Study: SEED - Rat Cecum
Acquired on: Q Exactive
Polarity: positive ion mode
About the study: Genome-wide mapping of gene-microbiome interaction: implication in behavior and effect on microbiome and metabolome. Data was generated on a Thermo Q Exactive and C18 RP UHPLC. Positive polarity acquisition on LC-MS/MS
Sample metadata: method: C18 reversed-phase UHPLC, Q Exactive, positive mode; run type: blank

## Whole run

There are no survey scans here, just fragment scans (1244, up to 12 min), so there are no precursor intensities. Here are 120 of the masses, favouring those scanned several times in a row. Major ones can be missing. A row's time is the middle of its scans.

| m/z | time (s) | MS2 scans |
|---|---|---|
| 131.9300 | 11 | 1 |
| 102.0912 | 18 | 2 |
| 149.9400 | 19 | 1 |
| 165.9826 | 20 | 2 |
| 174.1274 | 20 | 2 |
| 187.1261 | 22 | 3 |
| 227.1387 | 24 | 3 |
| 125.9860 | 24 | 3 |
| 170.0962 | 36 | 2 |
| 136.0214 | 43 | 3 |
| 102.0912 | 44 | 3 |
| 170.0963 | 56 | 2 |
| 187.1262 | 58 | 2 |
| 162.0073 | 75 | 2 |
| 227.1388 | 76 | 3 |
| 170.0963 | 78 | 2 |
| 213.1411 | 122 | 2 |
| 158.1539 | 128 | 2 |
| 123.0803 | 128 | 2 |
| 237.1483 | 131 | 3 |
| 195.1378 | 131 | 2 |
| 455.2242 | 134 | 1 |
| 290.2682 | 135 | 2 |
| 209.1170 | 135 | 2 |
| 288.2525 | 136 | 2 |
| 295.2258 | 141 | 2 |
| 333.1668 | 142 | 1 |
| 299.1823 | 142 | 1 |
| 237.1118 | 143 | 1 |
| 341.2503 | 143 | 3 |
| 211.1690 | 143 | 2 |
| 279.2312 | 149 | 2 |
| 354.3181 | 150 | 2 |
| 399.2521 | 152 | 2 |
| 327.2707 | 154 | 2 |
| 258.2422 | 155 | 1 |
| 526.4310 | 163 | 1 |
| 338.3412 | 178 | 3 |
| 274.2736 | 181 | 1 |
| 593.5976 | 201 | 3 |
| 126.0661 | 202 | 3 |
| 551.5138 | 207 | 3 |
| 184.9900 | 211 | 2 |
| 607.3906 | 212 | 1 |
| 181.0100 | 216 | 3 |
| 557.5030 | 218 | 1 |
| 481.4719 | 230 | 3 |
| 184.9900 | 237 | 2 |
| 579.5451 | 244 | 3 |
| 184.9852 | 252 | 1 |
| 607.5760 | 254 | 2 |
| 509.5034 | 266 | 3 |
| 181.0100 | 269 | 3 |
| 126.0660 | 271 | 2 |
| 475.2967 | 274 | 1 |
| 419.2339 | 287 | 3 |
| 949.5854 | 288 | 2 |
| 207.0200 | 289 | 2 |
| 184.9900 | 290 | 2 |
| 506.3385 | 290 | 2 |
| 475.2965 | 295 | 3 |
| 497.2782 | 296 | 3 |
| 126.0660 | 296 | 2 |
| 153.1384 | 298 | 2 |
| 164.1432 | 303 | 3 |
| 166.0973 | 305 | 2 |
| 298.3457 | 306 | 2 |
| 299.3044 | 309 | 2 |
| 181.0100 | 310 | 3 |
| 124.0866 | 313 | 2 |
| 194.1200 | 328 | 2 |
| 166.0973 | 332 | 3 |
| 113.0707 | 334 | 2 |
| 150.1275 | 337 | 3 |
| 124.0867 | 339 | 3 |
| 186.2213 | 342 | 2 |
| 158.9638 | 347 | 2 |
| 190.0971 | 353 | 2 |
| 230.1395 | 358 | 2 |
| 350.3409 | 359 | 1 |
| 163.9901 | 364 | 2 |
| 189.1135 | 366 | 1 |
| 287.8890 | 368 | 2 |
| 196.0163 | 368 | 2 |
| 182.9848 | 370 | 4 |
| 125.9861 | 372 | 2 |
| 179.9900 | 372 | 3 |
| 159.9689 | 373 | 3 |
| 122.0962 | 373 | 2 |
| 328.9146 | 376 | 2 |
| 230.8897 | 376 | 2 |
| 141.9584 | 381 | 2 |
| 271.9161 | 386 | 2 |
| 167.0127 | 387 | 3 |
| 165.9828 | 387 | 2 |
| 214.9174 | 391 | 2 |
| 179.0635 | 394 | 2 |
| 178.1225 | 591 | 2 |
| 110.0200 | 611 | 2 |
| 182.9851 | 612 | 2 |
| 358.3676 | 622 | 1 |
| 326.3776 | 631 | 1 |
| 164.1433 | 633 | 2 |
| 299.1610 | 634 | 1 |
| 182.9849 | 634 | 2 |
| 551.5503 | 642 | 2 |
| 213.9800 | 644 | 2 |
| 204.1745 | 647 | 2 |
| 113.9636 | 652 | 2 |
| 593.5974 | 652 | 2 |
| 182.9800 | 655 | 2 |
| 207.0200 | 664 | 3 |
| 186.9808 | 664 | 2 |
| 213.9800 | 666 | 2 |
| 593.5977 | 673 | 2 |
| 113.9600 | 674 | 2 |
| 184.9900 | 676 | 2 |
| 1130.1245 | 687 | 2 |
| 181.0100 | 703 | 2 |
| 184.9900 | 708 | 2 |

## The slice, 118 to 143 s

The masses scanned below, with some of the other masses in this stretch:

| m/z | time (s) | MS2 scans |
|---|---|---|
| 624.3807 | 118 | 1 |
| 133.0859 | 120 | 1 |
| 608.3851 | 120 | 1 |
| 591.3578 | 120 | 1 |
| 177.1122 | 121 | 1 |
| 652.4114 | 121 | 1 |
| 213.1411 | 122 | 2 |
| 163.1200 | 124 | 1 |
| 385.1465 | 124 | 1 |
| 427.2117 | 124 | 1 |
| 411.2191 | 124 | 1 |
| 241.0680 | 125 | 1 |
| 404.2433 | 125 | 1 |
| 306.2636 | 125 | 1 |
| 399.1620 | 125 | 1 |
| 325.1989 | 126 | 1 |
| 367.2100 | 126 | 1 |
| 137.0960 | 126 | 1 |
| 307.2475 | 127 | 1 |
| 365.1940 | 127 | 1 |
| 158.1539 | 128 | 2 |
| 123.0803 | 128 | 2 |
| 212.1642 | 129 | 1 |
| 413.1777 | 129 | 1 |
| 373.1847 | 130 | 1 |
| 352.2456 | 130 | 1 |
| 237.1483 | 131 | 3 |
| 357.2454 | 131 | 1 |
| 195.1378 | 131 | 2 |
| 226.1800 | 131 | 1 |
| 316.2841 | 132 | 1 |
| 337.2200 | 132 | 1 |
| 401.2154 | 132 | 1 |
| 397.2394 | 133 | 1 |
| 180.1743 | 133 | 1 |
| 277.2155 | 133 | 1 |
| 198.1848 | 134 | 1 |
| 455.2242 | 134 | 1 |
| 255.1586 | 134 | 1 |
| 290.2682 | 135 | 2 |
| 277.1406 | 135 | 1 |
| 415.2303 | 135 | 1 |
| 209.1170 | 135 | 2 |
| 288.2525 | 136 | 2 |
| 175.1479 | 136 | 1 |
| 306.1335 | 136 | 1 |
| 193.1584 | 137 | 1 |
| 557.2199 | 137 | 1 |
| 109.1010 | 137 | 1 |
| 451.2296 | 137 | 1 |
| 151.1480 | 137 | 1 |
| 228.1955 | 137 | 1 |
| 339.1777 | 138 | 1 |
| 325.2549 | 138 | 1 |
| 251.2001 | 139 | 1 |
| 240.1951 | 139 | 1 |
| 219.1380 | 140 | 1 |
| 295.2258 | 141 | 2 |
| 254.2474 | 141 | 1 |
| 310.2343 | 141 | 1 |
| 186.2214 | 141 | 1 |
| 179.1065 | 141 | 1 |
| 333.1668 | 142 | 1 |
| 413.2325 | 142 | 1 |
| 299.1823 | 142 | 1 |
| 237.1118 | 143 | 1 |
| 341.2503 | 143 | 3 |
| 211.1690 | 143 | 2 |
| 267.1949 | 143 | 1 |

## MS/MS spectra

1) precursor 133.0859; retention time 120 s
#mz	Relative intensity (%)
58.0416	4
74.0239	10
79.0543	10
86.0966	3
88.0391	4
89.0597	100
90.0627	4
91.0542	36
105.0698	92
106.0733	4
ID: The ion is C6H13O3+. Possibly formed in the source.

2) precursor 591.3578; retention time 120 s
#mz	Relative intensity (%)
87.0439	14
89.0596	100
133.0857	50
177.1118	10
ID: [M+H]+ of HO-PEG13-OH (C26H54O14); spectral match. OCCOCCOCCOCCOCCOCCOCCOCCOCCOCCOCCOCCOCCO.
Peak assignments: 87.0439 = C4H7O2+; 89.0596 = C4H9O2+ (*CCOCCO); 133.0857 = C6H13O3+ (*CCOCCOCCO); 177.1118 = C8H17O4+ (*CCOCCOCCOCCO)

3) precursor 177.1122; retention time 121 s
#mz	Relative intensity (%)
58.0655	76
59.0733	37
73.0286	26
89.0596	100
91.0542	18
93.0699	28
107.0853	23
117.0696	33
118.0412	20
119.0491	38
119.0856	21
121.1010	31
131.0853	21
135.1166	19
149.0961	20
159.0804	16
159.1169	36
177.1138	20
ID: Ion formula probably C8H17O4+.

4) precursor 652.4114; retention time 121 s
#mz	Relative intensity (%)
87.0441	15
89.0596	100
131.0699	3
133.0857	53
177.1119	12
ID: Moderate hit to HO-PEG14-OH, OCCOCCOCCOCCOCCOCCOCCOCCOCCOCCOCCOCCOCCOCCO; C28H58O15 as [M+NH4]+. The formula is firmer than the structure.
Peak assignments: 87.0441 = C4H7O2+; 89.0596 = C4H9O2+; 131.0699 = C6H11O3+; 133.0857 = C6H13O3+; 177.1119 = C8H17O4+

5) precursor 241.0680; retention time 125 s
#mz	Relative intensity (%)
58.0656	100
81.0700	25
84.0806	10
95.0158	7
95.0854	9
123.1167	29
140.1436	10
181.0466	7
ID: Ion formula probably C9H14NaO6+. This scan alone may not settle the call. Some main peaks are unassigned, so the spectrum may be mixed.

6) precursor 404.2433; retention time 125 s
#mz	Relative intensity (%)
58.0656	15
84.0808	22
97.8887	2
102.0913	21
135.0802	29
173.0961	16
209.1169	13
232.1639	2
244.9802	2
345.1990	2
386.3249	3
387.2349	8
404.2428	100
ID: Ion C23H34NO5+, likely [M+H]+ of C23H33NO5; structure open. Likely class: Benzene and substituted derivatives.
Candidates for C23H33NO5 [M+H]+, with the chance of each: 0.10 CN(C)CC(O)COc1ccc(C(C)(C)c2ccc(OCC(O)CO)cc2)cc1 (in silico); 0.09 CCNCC(O)COc1ccc(C(C)(C)c2ccc(OCC(O)CO)cc2)cc1 (in silico); 0.81 not listed
Peak assignments: 58.0656 = C3H8N+; 84.0808 = C5H10N+; 102.0913 = C5H12NO+; 135.0802 = C9H11O+; 173.0961 = C12H13O+; 209.1169 = C12H17O3+; 404.2428 = C23H34NO5+ (precursor)

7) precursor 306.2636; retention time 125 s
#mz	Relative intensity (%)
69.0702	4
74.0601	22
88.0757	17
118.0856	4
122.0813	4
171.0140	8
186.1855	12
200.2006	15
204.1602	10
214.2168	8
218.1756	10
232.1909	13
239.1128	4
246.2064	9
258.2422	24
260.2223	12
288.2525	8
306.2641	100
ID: The ion is C16H36NO4+.
Peak assignments: 69.0702 = C5H9+; 74.0601 = C3H8NO+; 88.0757 = C4H10NO+; 118.0856 = C5H12NO2+; 122.0813 = C4H12NO3+; 186.1855 = C11H24NO+; 200.2006 = C12H26NO+; 204.1602 = C10H22NO3+; 214.2168 = C13H28NO+; 218.1756 = C11H24NO3+; 232.1909 = C12H26NO3+; 246.2064 = C13H28NO3+; 258.2422 = C15H32NO2+; 260.2223 = C14H30NO3+; 288.2525 = C16H34NO3+; 306.2641 = C16H36NO4+ (precursor)

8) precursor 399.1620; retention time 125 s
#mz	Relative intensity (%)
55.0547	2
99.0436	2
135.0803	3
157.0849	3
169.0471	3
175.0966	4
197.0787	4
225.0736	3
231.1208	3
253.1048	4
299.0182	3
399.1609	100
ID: Ion formula probably C17H28NaO9+.
Peak assignments: 55.0547 = C4H7+; 99.0436 = C5H7O2+; 135.0803 = C9H11O+; 157.0849 = C8H13O3+; 169.0471 = C6H10NaO4+; 175.0966 = C8H15O4+; 197.0787 = C8H14NaO4+; 225.0736 = C9H14NaO5+; 231.1208 = C9H20NaO5+; 253.1048 = C11H18NaO5+; 399.1609 = C17H28NaO9+ (precursor)

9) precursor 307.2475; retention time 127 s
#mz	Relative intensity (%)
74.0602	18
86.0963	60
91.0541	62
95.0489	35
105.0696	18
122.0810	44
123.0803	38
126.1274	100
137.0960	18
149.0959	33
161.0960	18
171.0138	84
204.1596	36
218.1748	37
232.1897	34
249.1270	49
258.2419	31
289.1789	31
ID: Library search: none. Formula: undetermined. Small ions: 126.1274 C8H16N+, 105.0696 C8H9+, 95.0489 C6H7O+, 91.0541 C7H7+, 86.0963 C5H12N+, 74.0602 C3H8NO+. Commonly read as 91.0541 (benzyl or tropylium), 86.0963 (leucine or isoleucine immonium), though other structures fit.

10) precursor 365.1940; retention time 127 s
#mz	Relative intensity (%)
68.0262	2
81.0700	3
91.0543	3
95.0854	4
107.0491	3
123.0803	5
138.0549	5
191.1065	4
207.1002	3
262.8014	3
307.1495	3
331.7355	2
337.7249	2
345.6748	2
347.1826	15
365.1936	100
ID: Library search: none. Formula candidates: C19H26N4NaO2+ 0.14; C15H30ClN4O4+ 0.09. Losses from the precursor: H2O to 347.1826. Small ions: 138.0549 C7H8NO2+, 123.0803 C8H11O+, 107.0491 C7H7O+, 95.0854 C7H11+, 91.0543 C7H7+, 81.0700 C6H9+. Commonly read as 91.0543 (benzyl or tropylium), though other structures fit.

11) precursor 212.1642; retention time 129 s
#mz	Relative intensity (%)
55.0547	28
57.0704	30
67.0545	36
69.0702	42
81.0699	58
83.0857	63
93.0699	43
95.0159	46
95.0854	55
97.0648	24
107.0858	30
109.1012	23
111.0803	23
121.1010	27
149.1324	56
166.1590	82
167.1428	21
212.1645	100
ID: Level 3: related to the [M+H-H2O]+ ion of Dodecanedioic acid, O=C(O)CCCCCCCCCCC(=O)O, with +HN -O (-0.9840 Da). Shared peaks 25, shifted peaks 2. That gives C12H22NO2+. The scaffold is a hypothesis.
Peak assignments: 55.0547 = C4H7+; 57.0704 = C4H9+; 67.0545 = C5H7+; 69.0702 = C5H9+; 81.0699 = C6H9+; 83.0857 = C6H11+; 93.0699 = C7H9+; 95.0854 = C7H11+; 97.0648 = C6H9O+; 107.0858 = C8H11+; 109.1012 = C8H13+; 111.0803 = C7H11O+; 121.1010 = C9H13+; 149.1324 = C11H17+; 166.1590 = C11H20N+; 167.1428 = C11H19O+; 212.1645 = C12H22NO2+ (precursor)

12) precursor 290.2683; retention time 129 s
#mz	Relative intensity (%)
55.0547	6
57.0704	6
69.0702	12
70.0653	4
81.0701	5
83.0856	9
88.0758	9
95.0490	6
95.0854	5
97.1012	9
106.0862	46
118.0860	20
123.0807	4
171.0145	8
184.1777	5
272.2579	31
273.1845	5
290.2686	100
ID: Ion C16H36NO3+, likely [M+H]+ of C16H35NO3; structure open. Likely class: Organonitrogen compounds.
Candidates for C16H35NO3 [M+H]+, with the chance of each: 0.14 1-[bis(2-hydroxyethyl)amino]dodecan-2-ol, CCCCCCCCCCC(O)CN(CCO)CCO; 0.86 not listed
Peak assignments: 55.0547 = C4H7+; 57.0704 = C4H9+; 69.0702 = C5H9+; 70.0653 = C4H8N+; 81.0701 = C6H9+; 83.0856 = C6H11+; 88.0758 = C4H10NO+; 95.0490 = C6H7O+; 95.0854 = C7H11+; 97.1012 = C7H13+; 106.0862 = C4H12NO2+; 118.0860 = C5H12NO2+; 123.0807 = C8H11O+; 272.2579 = C16H34NO2+; 290.2686 = C16H36NO3+ (precursor)

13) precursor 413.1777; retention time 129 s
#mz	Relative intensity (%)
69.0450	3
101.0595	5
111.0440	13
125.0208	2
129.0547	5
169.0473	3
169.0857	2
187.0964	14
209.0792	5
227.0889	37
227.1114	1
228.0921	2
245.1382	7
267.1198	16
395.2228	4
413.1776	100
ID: Ion C18H30NaO9+, likely [M+Na]+ of C18H30O9; structure open.
Peak assignments: 101.0595 = C5H9O2+; 111.0440 = C6H7O2+; 125.0208 = C4H6NaO3+; 129.0547 = C6H9O3+; 169.0473 = C6H10NaO4+; 169.0857 = C9H13O3+; 187.0964 = C9H15O4+; 209.0792 = C9H14NaO4+; 227.0889 = C9H16NaO5+; 245.1382 = C12H21O5+; 267.1198 = C12H20NaO5+; 413.1776 = C18H30NaO9+ (precursor)

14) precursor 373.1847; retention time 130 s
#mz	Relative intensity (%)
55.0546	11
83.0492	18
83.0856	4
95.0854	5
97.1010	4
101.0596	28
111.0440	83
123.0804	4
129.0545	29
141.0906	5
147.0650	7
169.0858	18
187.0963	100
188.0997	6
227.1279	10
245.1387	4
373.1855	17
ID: Elutes with scan 13, and the two masses fit one molecule, C18H30O9, as [M+Na]+ there and [M+H-H2O]+ here. The ion is then C18H29O8+.
Peak assignments: 55.0546 = C4H7+; 83.0492 = C5H7O+; 83.0856 = C6H11+; 95.0854 = C7H11+; 101.0596 = C5H9O2+; 111.0440 = C6H7O2+; 129.0545 = C6H9O3+; 141.0906 = C8H13O2+; 147.0650 = C6H11O4+; 169.0858 = C9H13O3+; 187.0963 = C9H15O4+; 227.1279 = C12H19O4+; 373.1855 = C18H29O8+ (precursor)

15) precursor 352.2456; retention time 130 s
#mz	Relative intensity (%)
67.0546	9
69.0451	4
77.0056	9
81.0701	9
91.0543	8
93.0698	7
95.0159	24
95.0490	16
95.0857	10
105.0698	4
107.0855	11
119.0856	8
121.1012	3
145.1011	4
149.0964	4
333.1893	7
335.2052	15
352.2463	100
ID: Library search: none. Formula: undetermined. Small ions: 149.0964 C10H13O+, 145.1011 C11H13+, 121.1012 C9H13+, 119.0856 C9H11+, 107.0855 C8H11+, 105.0698 C8H9+, 95.0857 C7H11+, 95.0490 C6H7O+, 93.0698 C7H9+, 91.0543 C7H7+, 81.0701 C6H9+, 69.0451 C3H5N2+, 67.0546 C5H7+. Commonly read as 91.0543 (benzyl or tropylium), though other structures fit.

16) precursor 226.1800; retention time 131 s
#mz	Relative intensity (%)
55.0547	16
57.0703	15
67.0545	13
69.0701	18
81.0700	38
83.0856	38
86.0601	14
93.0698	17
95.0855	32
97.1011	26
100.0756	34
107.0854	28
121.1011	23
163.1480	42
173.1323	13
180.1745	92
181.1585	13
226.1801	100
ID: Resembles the [M+H-H2O]+ spectrum of FA 13:1;O2 (m/z 227.1642); the precursor differs by +HN -O. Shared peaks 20, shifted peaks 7. That gives C13H24NO2+. Probably O replaced by NH (such as acid to amide); the site is not known. The formula is firmer than the structure.
Peak assignments: 55.0547 = C4H7+; 57.0703 = C4H9+; 67.0545 = C5H7+; 69.0701 = C5H9+; 81.0700 = C6H9+; 83.0856 = C6H11+; 93.0698 = C7H9+; 95.0855 = C7H11+; 97.1011 = C7H13+; 100.0756 = C5H10NO+; 107.0854 = C8H11+; 121.1011 = C9H13+; 163.1480 = C12H19+; 180.1745 = C12H22N+; 181.1585 = C12H21O+; 226.1801 = C13H24NO2+ (precursor)

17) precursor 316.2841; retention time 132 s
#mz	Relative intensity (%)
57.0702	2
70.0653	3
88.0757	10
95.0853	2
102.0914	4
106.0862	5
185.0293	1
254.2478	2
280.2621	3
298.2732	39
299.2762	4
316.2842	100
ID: The ion is C18H38NO3+.
Peak assignments: 57.0702 = C4H9+; 95.0853 = C7H11+; 254.2478 = C16H32NO+; 280.2621 = C18H34NO+; 298.2732 = C18H36NO2+; 316.2842 = C18H38NO3+ (precursor)

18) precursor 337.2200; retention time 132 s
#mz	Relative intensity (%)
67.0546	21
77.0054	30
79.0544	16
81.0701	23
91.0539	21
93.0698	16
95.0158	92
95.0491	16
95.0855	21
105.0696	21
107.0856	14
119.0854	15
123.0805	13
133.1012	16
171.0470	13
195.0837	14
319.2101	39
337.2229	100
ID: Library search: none. Formula: undetermined. Losses from the precursor: H2O to 319.2101. Small ions: 133.1012 C10H13+, 123.0805 C8H11O+, 119.0854 C9H11+, 107.0856 C8H11+, 105.0696 C8H9+, 95.0855 C7H11+, 95.0491 C6H7O+, 93.0698 C7H9+, 91.0539 C7H7+, 81.0701 C6H9+, 79.0544 C6H7+, 67.0546 C5H7+. Commonly read as 91.0539 (benzyl or tropylium), though other structures fit.

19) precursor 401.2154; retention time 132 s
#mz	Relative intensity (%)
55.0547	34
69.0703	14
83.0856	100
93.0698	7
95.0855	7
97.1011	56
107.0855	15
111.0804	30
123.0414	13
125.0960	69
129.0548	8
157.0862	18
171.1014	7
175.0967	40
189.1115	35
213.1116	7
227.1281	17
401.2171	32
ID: Ion formula probably C20H33O8+.
Peak assignments: 55.0547 = C4H7+; 69.0703 = C5H9+; 83.0856 = C6H11+; 93.0698 = C7H9+; 95.0855 = C7H11+; 97.1011 = C7H13+; 107.0855 = C8H11+; 111.0804 = C7H11O+; 125.0960 = C8H13O+; 129.0548 = C6H9O3+; 157.0862 = C8H13O3+; 171.1014 = C9H15O3+; 175.0967 = C8H15O4+; 189.1115 = C9H17O4+; 213.1116 = C11H17O4+; 227.1281 = C12H19O4+; 401.2171 = C20H33O8+ (precursor)

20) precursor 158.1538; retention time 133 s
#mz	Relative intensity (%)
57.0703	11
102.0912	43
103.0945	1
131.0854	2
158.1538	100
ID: Ion C9H20NO+, likely [M+H]+ of C9H19NO; structure open.
Peak assignments: 57.0703 = C4H9+; 102.0912 = C5H12NO+; 158.1538 = C9H20NO+ (precursor)

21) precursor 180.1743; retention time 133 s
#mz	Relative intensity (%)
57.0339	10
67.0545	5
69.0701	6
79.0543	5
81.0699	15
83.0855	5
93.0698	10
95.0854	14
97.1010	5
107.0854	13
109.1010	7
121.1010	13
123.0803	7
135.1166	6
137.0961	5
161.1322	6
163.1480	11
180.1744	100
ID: The ion is C12H22N+. Possibly formed in the source.
Peak assignments: 67.0545 = C5H7+; 69.0701 = C5H9+; 79.0543 = C6H7+; 81.0699 = C6H9+; 83.0855 = C6H11+; 93.0698 = C7H9+; 95.0854 = C7H11+; 97.1010 = C7H13+; 107.0854 = C8H11+; 109.1010 = C8H13+; 121.1010 = C9H13+; 135.1166 = C10H15+; 163.1480 = C12H19+; 180.1744 = C12H22N+ (precursor)

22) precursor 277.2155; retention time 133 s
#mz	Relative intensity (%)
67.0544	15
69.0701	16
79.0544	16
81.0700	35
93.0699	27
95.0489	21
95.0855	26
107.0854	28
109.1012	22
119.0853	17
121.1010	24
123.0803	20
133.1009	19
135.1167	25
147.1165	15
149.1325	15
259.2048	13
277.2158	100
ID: The ion is C18H29O2+.
Peak assignments: 67.0544 = C5H7+; 69.0701 = C5H9+; 79.0544 = C6H7+; 81.0700 = C6H9+; 93.0699 = C7H9+; 95.0489 = C6H7O+; 95.0855 = C7H11+; 107.0854 = C8H11+; 109.1012 = C8H13+; 119.0853 = C9H11+; 121.1010 = C9H13+; 123.0803 = C8H11O+; 133.1009 = C10H13+; 135.1167 = C10H15+; 147.1165 = C11H15+; 149.1325 = C11H17+; 259.2048 = C18H27O+; 277.2158 = C18H29O2+ (precursor)

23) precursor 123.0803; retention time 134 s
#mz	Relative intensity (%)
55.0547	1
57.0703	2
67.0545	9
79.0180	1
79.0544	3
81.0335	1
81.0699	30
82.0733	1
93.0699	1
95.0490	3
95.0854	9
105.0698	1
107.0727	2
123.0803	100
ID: The ion is C8H11O+. Likely class: Phenols.
Peak assignments: 55.0547 = C4H7+; 57.0703 = C4H9+; 67.0545 = C5H7+; 79.0180 = C5H3O+; 79.0544 = C6H7+; 81.0699 = C6H9+; 93.0699 = C7H9+; 95.0490 = C6H7O+; 95.0854 = C7H11+; 105.0698 = C8H9+; 123.0803 = C8H11O+ (precursor)

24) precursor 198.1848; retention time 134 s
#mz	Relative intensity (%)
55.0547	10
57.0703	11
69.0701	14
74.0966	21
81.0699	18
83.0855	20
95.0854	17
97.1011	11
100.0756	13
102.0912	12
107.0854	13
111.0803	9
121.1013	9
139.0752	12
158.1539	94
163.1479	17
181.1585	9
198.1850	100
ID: The ion is C12H24NO+.
Peak assignments: 55.0547 = C4H7+; 57.0703 = C4H9+; 69.0701 = C5H9+; 81.0699 = C6H9+; 83.0855 = C6H11+; 95.0854 = C7H11+; 97.1011 = C7H13+; 107.0854 = C8H11+; 111.0803 = C7H11O+; 121.1013 = C9H13+; 158.1539 = C9H20NO+; 163.1479 = C12H19+; 181.1585 = C12H21O+; 198.1850 = C12H24NO+ (precursor)

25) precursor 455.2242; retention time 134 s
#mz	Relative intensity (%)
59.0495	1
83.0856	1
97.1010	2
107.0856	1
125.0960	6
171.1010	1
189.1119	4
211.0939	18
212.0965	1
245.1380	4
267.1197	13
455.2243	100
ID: Ion formula probably C21H36NaO9+.
Peak assignments: 97.1010 = C7H13+; 125.0960 = C8H13O+; 171.1010 = C9H15O3+; 189.1119 = C9H17O4+; 211.0939 = C9H16NaO4+; 245.1380 = C12H21O5+; 267.1197 = C12H20NaO5+; 455.2243 = C21H36NaO9+ (precursor)

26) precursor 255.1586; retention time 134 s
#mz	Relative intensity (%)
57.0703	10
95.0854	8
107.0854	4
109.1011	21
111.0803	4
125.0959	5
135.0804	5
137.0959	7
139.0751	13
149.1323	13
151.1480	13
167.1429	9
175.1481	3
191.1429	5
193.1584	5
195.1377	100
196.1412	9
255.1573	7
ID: The ion is C14H23O4+.
Peak assignments: 57.0703 = C4H9+; 95.0854 = C7H11+; 109.1011 = C8H13+; 111.0803 = C7H11O+; 125.0959 = C8H13O+; 135.0804 = C9H11O+; 137.0959 = C9H13O+; 139.0751 = C8H11O2+; 149.1323 = C11H17+; 151.1480 = C11H19+; 167.1429 = C11H19O+; 191.1429 = C13H19O+; 193.1584 = C13H21O+; 195.1377 = C12H19O2+; 255.1573 = C14H23O4+ (precursor)

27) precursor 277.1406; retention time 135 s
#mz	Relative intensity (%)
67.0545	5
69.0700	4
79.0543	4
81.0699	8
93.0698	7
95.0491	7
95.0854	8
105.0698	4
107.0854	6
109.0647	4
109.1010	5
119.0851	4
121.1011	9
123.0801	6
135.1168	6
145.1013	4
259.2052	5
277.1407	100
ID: Ion C14H22NaO4+, likely [M+Na]+ of C14H22O4; structure open.
Peak assignments: 67.0545 = C5H7+; 69.0700 = C5H9+; 79.0543 = C6H7+; 81.0699 = C6H9+; 93.0698 = C7H9+; 95.0491 = C6H7O+; 95.0854 = C7H11+; 105.0698 = C8H9+; 107.0854 = C8H11+; 109.0647 = C7H9O+; 109.1010 = C8H13+; 119.0851 = C9H11+; 121.1011 = C9H13+; 123.0801 = C8H11O+; 135.1168 = C10H15+; 145.1013 = C11H13+; 277.1407 = C14H22NaO4+ (precursor)

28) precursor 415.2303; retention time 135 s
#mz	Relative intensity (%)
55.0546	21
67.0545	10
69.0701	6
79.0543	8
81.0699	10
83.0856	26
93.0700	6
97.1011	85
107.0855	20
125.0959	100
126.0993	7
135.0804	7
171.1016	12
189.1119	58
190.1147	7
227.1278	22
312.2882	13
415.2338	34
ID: The ion is C21H35O8+.
Peak assignments: 55.0546 = C4H7+; 67.0545 = C5H7+; 69.0701 = C5H9+; 79.0543 = C6H7+; 81.0699 = C6H9+; 83.0856 = C6H11+; 93.0700 = C7H9+; 97.1011 = C7H13+; 107.0855 = C8H11+; 125.0959 = C8H13O+; 135.0804 = C9H11O+; 171.1016 = C9H15O3+; 189.1119 = C9H17O4+; 227.1278 = C12H19O4+; 415.2338 = C21H35O8+ (precursor)

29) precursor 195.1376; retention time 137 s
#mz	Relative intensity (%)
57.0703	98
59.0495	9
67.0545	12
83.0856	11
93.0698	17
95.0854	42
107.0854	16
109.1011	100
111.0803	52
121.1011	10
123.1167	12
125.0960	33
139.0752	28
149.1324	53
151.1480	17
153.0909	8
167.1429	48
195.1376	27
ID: The ion is C12H19O2+.
Peak assignments: 57.0703 = C4H9+; 59.0495 = C3H7O+; 67.0545 = C5H7+; 83.0856 = C6H11+; 93.0698 = C7H9+; 95.0854 = C7H11+; 107.0854 = C8H11+; 109.1011 = C8H13+; 111.0803 = C7H11O+; 121.1011 = C9H13+; 123.1167 = C9H15+; 125.0960 = C8H13O+; 139.0752 = C8H11O2+; 149.1324 = C11H17+; 151.1480 = C11H19+; 153.0909 = C9H13O2+; 167.1429 = C11H19O+; 195.1376 = C12H19O2+ (precursor)

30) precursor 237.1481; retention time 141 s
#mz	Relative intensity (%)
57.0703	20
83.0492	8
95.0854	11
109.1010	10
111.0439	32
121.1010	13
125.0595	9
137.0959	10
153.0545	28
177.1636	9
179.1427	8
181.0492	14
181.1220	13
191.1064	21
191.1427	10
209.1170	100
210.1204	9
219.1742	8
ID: The ion is C14H21O3+.
Peak assignments: 57.0703 = C4H9+; 83.0492 = C5H7O+; 95.0854 = C7H11+; 109.1010 = C8H13+; 111.0439 = C6H7O2+; 121.1010 = C9H13+; 125.0595 = C7H9O2+; 137.0959 = C9H13O+; 153.0545 = C8H9O3+; 179.1427 = C12H19O+; 181.1220 = C11H17O2+; 191.1064 = C12H15O2+; 191.1427 = C13H19O+; 209.1170 = C12H17O3+

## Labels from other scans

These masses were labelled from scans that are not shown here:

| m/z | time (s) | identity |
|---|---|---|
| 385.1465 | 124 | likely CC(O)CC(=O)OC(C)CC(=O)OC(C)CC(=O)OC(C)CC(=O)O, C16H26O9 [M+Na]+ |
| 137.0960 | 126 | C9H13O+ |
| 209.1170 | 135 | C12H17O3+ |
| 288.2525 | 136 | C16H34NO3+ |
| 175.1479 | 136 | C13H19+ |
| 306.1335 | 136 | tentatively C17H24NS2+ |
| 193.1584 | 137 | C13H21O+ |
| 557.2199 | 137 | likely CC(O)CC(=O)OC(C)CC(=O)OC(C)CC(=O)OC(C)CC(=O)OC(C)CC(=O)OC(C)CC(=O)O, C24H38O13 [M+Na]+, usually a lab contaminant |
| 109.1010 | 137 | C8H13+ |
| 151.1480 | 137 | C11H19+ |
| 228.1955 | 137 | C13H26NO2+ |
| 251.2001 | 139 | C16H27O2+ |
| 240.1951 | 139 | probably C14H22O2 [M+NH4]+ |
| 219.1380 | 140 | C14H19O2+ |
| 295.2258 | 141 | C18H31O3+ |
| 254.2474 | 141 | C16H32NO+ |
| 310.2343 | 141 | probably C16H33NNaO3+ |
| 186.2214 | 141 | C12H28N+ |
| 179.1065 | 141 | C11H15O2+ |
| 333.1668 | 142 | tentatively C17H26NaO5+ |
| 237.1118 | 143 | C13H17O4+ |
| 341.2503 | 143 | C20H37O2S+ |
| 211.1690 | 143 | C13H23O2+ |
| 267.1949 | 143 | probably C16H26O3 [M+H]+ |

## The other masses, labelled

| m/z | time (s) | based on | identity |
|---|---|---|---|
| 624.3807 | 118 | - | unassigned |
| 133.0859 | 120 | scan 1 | probably C6H13O3+ |
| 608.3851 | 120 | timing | probably [M+NH4]+ of the molecule that gives 591.3578 (putatively HO-PEG13-OH), usually a lab contaminant |
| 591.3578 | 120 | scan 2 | putatively HO-PEG13-OH, C26H54O14 [M+H]+, usually a lab contaminant |
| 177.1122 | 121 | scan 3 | tentatively C8H17O4+ |
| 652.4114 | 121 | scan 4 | tentatively HO-PEG14-OH or an isomer, C28H58O15 [M+NH4]+, usually a lab contaminant |
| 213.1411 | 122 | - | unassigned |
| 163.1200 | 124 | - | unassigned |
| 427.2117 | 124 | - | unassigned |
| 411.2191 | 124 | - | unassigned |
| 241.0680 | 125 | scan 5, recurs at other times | tentatively C9H14NaO6+ (the spectrum may be mixed) (perhaps background, or a peak's tail) |
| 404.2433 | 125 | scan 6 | probably C23H33NO5 [M+H]+ |
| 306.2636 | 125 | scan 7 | C16H36NO4+ |
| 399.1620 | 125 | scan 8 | tentatively C17H28NaO9+ |
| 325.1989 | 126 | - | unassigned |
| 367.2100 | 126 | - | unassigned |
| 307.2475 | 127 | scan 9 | unassigned |
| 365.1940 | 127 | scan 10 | unassigned |
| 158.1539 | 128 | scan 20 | probably C9H19NO [M+H]+ |
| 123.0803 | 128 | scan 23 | C8H11O+ |
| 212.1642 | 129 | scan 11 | C12H22NO2+ |
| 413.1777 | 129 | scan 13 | probably C18H30O9 [M+Na]+ |
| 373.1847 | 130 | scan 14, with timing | probably [M+H-H2O]+ of the molecule that gives 413.1777 (C18H30O9) |
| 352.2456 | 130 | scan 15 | unassigned |
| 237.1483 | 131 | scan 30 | C14H21O3+ |
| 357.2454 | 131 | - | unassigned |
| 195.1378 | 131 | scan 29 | C12H19O2+ |
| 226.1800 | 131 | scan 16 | C13H24NO2+ |
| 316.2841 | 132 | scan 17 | C18H38NO3+ |
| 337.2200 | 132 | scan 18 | unassigned |
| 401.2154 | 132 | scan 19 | tentatively C20H33O8+ |
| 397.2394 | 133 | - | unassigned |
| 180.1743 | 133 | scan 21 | C12H22N+ |
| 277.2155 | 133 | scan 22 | C18H29O2+ |
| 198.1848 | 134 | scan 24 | C12H24NO+ |
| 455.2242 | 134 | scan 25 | tentatively C21H36NaO9+ |
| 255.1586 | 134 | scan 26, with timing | probably [M+H]+ of the molecule that gives 277.1406 (C14H22O4) |
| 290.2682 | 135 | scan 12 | probably C16H35NO3 [M+H]+ |
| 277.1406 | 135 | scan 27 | probably C14H22O4 [M+Na]+ |
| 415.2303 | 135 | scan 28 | C21H35O8+ |
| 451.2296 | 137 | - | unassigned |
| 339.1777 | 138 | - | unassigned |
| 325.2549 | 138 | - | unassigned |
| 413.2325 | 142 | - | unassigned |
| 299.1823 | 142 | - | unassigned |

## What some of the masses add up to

- At 120 s, 2 masses probably come from one molecule, putatively HO-PEG13-OH (C26H54O14), usually a lab contaminant: 591.3578 [M+H]+ and 608.3851 [M+NH4]+.
- At 129 s, 2 masses probably come from one molecule, C18H30O9: 413.1777 [M+Na]+ and 373.1847 [M+H-H2O]+.
- At 135 s, 2 masses probably come from one molecule, C14H22O4: 277.1406 [M+Na]+ and 255.1586 [M+H]+.